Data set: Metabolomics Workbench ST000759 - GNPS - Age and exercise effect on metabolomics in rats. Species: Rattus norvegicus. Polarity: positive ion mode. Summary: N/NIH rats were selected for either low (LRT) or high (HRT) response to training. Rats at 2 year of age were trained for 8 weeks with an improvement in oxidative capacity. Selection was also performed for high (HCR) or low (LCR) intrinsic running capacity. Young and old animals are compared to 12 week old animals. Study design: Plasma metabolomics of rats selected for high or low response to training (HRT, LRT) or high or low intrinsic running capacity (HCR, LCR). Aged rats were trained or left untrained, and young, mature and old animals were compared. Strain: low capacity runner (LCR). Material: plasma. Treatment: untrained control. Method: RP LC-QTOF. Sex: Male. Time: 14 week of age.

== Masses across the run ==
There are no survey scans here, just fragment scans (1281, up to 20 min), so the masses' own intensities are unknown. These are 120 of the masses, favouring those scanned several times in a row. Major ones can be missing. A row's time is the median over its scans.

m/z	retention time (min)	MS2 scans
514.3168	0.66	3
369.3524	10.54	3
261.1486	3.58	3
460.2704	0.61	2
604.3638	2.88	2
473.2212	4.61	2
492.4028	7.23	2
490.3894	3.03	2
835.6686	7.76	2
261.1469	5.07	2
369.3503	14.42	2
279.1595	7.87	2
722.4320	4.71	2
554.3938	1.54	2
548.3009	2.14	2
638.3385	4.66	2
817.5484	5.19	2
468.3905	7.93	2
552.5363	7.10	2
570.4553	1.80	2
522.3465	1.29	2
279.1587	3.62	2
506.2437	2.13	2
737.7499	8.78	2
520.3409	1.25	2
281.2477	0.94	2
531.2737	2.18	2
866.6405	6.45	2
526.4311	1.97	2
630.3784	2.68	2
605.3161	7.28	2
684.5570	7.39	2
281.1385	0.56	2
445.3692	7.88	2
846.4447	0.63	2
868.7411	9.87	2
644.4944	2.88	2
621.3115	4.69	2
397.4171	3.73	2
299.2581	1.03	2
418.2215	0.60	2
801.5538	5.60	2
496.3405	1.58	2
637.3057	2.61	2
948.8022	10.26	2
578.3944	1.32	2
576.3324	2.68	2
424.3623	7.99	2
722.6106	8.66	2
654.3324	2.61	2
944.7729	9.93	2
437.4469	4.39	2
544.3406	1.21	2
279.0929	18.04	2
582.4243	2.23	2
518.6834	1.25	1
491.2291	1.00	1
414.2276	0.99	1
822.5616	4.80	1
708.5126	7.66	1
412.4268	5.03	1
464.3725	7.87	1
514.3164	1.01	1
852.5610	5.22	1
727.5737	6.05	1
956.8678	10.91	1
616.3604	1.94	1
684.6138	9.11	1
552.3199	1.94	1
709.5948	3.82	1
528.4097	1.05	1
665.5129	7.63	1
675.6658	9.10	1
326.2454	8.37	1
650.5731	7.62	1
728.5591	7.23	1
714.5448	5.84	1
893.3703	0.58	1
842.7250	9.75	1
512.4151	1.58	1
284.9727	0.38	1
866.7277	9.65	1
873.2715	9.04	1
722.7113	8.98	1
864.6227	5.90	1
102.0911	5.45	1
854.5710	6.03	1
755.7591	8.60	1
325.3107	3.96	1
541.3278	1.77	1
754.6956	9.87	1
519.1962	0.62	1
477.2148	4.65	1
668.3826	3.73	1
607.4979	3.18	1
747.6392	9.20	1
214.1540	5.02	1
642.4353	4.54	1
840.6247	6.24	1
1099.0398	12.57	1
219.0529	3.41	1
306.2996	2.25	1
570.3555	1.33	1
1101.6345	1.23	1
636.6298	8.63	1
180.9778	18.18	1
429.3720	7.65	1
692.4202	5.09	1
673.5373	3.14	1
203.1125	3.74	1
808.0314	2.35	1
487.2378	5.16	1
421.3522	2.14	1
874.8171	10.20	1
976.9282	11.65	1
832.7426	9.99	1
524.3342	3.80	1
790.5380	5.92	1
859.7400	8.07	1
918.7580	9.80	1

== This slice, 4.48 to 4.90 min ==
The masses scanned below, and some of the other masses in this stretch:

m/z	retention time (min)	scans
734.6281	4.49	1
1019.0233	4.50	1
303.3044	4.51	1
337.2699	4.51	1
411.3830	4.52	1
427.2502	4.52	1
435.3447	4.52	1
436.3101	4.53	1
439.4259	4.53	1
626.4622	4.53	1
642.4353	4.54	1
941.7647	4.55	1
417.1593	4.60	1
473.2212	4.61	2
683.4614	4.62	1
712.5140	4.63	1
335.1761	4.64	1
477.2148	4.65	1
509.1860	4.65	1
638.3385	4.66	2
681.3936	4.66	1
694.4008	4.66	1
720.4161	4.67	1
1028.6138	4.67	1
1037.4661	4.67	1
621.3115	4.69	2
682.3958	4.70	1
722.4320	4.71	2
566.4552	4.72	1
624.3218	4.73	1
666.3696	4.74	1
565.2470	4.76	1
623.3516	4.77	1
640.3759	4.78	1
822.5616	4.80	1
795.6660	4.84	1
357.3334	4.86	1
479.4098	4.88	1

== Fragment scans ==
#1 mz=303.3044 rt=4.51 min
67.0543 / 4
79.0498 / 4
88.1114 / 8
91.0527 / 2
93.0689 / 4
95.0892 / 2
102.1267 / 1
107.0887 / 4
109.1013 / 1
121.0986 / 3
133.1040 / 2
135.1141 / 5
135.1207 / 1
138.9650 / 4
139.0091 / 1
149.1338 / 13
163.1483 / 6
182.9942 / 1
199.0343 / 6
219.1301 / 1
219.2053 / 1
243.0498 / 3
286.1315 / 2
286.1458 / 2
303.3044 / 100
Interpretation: By mass alone: 163.1483 C12H19+, 149.1338 C11H17+, 109.1013 C8H13+, 102.1267 C6H16N+, 88.1114 C5H14N+, 67.0543 C5H7+. No formula scored well. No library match.

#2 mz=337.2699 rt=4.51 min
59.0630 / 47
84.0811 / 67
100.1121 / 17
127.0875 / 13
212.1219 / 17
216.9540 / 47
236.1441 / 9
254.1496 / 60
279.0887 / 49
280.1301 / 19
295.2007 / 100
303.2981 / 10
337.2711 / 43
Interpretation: By mass alone: 127.0875 C6H11N2O+, 100.1121 C6H14N+, 84.0811 C5H10N+. Often a marker: 84.0811 (lysine or pipecolate immonium); isomers are possible. No formula scored well. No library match.

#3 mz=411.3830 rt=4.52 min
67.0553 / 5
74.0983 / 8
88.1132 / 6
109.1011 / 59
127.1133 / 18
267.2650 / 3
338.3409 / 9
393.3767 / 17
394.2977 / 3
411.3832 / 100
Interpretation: Tentative composition C26H51O3+. Another ion of the same compound would help confirm this. Confidence 0.88.
Peak assignments: 67.0553 C5H7+; 109.1011 C8H13+; 411.3832 C26H51O3+ (precursor)

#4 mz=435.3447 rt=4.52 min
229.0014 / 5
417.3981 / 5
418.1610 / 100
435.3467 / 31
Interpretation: Tentative composition C27H47O4+. This scan alone may not settle the call. Some main peaks are unassigned, so the spectrum may be mixed.

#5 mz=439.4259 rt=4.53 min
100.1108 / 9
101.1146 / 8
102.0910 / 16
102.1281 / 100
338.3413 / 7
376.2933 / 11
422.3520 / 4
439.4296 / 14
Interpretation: By mass alone: 102.1281 C6H16N+. Formula candidates: C27H55N2O2+ 0.18. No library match.

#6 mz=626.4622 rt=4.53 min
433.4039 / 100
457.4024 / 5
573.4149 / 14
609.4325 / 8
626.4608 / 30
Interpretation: C35H64NO8+; most likely C35H60O8 as [M+NH4]+. No structure assigned. Confidence 0.82.
Ranked candidates for C35H60O8 [M+NH4]+: CCCCCCCCCCCCCCCCCCCCCCCc1cc(O)cc(OC2OC(C(=O)O)C(O)C(O)C2O)c1 (in silico), p=0.14; CCCCCCCCCCCCCCCCCCCCCc1cc(OC)c(C)c(OC2OC(C(=O)O)C(O)C(O)C2O)c1 (in silico), p=0.03; something else, p=0.83
Peak assignments: 433.4039 C29H53O2+; 457.4024 C31H53O2+; 573.4149 C35H57O6+; 609.4325 C35H61O8+; 626.4608 C35H64NO8+ (precursor)

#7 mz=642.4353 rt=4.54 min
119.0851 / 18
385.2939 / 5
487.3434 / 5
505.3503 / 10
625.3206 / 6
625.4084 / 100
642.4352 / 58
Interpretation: Neutral losses: NH3 to 625.4084. Formula candidates: C38H60NO7+ 0.58. Assuming C38H60NO7+: peaks explained: 625.4084 C38H57O7+, 505.3503 C30H49O6+, 487.3434 C30H47O5+, 385.2939 C22H41O5+, 119.0851 C9H11+. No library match.

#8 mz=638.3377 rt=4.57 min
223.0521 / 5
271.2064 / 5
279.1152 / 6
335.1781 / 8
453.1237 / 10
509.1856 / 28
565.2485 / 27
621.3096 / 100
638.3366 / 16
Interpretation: Tentative composition C33H54NO7P2+. Confidence 0.59.
Ranked candidates for C33H50O7P2 [M+NH4]+: CC(C)(C)c1ccc(OP2OCC3(CO2)COP(=O)(Oc2ccc(C(C)(C)C)cc2C(C)(C)C)OC3)c(C(C)(C)C)c1, p=0.39; something else, p=0.61
Peak assignments: 223.0521 C11H12O3P+; 271.2064 C19H27O+; 453.1237 C21H27O7P2+; 509.1856 C25H35O7P2+; 565.2485 C29H43O7P2+; 621.3096 C33H51O7P2+; 638.3366 C33H54NO7P2+ (precursor)

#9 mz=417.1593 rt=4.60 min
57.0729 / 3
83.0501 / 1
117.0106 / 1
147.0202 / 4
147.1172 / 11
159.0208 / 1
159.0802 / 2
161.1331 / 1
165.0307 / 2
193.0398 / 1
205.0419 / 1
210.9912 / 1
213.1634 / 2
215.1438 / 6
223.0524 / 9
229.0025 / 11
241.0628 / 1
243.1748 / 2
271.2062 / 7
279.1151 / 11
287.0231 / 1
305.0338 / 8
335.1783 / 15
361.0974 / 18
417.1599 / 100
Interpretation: [M+H]+ of C19H30O6P2, probably CC(C)(C)c1ccc(OP2OCC3(COP(O)OC3)CO2)c(C(C)(C)C)c1. Confidence 0.79. Class: Benzene and substituted derivatives.
Ranked candidates for C19H30O6P2 [M+H]+: CC(C)(C)c1ccc(OP2OCC3(COP(O)OC3)CO2)c(C(C)(C)C)c1, p=0.79; something else, p=0.21
Peak assignments: 83.0501 C5H7O+; 147.0202 C5H8O3P+; 147.1172 C11H15+; 159.0208 C6H8O3P+; 159.0802 C11H11O+; 161.1331 C12H17+; 193.0398 C3H15O5P2+; 210.9912 C5H9O5P2+ (piece *P1OCC2(CO1)COP(O)OC2); 213.1634 C16H21+; 215.1438 C15H19O+; 223.0524 C11H12O3P+; 229.0025 C5H11O6P2+ (piece *OP1OCC2(COP(O)OC2)CO1); 243.1748 C17H23O+; 279.1151 C15H20O3P+; 287.0231 C11H13O5P2+; 305.0338 C11H15O6P2+; 335.1783 C19H28O3P+; 361.0974 C15H23O6P2+; 417.1599 C19H31O6P2+ (precursor)

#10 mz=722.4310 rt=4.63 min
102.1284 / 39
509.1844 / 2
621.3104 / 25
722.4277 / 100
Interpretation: By mass alone: 102.1284 C6H16N+. Formula candidates: C35H64NO14+ 0.12. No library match.

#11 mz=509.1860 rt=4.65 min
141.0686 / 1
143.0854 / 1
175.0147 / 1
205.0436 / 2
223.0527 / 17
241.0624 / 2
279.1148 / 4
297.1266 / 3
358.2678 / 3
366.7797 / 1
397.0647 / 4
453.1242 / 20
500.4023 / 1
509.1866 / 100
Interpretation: Reads as metal adduct ion. Confidence 0.66.

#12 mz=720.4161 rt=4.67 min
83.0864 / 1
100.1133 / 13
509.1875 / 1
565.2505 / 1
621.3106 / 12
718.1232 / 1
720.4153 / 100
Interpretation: By mass alone: 100.1133 C6H14N+, 83.0864 C6H11+. Formula candidates: C35H62NO14+ 0.19. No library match.

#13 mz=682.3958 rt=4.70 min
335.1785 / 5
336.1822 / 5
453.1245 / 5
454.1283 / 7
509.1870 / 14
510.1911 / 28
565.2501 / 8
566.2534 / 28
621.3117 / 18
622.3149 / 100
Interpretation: Formula candidates: C39H56NO9+ 0.13. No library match.

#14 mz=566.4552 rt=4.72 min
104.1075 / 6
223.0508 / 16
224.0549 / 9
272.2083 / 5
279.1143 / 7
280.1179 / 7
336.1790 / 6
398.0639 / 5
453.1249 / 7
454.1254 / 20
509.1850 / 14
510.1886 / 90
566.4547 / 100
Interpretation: Tentative composition C30H65NO6P+.

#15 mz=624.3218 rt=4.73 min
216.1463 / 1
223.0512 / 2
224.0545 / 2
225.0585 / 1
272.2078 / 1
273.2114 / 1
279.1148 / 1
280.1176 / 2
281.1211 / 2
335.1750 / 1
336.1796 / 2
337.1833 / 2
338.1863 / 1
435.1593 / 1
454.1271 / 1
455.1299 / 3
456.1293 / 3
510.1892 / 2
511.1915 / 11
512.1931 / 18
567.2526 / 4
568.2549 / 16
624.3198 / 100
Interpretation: Formula candidates: C32H50NO9S+ 0.14. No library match.

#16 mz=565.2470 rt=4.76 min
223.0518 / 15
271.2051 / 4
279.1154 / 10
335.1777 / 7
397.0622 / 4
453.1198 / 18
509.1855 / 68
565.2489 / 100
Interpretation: Tentative composition C29H43O7P2+. Confidence 0.58.
Peak assignments: 223.0518 C11H12O3P+; 271.2051 C19H27O+; 397.0622 C17H19O7P2+; 453.1198 C21H27O7P2+; 509.1855 C25H35O7P2+; 565.2489 C29H43O7P2+ (precursor)

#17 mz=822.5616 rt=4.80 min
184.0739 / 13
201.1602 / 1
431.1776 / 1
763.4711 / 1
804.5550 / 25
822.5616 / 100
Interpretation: Probably PC 38:6;O, C46H80NO9P, as [M+H]+. Confidence 0.80.
Peak assignments: 184.0739 C5H15NO4P+; 804.5550 C46H79NO8P+; 822.5616 C46H81NO9P+ (precursor)

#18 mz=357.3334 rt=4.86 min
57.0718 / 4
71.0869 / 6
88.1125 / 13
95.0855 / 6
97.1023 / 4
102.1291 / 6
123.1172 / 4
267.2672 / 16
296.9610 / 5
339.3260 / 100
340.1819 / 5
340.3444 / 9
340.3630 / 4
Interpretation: C22H45O3+; most likely C22H44O3 as [M+H]+. No structure assigned. Confidence 0.89. Class: Fatty Acyls.
Peak assignments: 95.0855 C7H11+; 97.1023 C7H13+; 123.1172 C9H15+; 267.2672 C18H35O+; 339.3260 C22H43O2+

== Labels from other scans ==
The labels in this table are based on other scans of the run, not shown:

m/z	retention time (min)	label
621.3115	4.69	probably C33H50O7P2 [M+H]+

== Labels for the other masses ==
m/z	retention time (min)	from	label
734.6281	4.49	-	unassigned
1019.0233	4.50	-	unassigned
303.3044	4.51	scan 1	unassigned
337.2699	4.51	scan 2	unassigned
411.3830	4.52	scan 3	tentatively C26H51O3+
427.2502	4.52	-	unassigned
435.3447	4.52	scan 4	tentatively C27H47O4+ (the spectrum may be mixed)
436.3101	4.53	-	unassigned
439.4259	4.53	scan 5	unassigned
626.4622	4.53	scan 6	probably C35H60O8 [M+NH4]+
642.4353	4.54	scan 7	unassigned
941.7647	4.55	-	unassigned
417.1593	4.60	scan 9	likely CC(C)(C)c1ccc(OP2OCC3(COP(O)OC3)CO2)c(C(C)(C)C)c1, C19H30O6P2 [M+H]+, usually a lab contaminant
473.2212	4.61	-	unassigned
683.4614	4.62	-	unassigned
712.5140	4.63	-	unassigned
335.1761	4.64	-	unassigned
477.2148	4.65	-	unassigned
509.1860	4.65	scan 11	probably a metal adduct ion
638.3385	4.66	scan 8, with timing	probably [M+NH4]+ of the molecule that gives 621.3115 (C33H50O7P2)
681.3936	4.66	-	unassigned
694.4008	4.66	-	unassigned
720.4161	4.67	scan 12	unassigned
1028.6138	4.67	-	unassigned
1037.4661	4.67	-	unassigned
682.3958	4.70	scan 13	unassigned
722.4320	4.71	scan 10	unassigned
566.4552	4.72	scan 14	tentatively C30H65NO6P+
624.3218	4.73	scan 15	unassigned
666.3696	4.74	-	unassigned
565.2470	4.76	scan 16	tentatively C29H43O7P2+
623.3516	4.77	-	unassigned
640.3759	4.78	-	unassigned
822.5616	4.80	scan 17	likely PC 38:6;O, C46H80NO9P [M+H]+
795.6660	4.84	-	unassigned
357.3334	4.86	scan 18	probably C22H44O3 [M+H]+
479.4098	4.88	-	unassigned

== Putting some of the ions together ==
- At 4.69 min, 2 masses probably come from one molecule, C33H50O7P2: 621.3115 [M+H]+ and 638.3385 [M+NH4]+.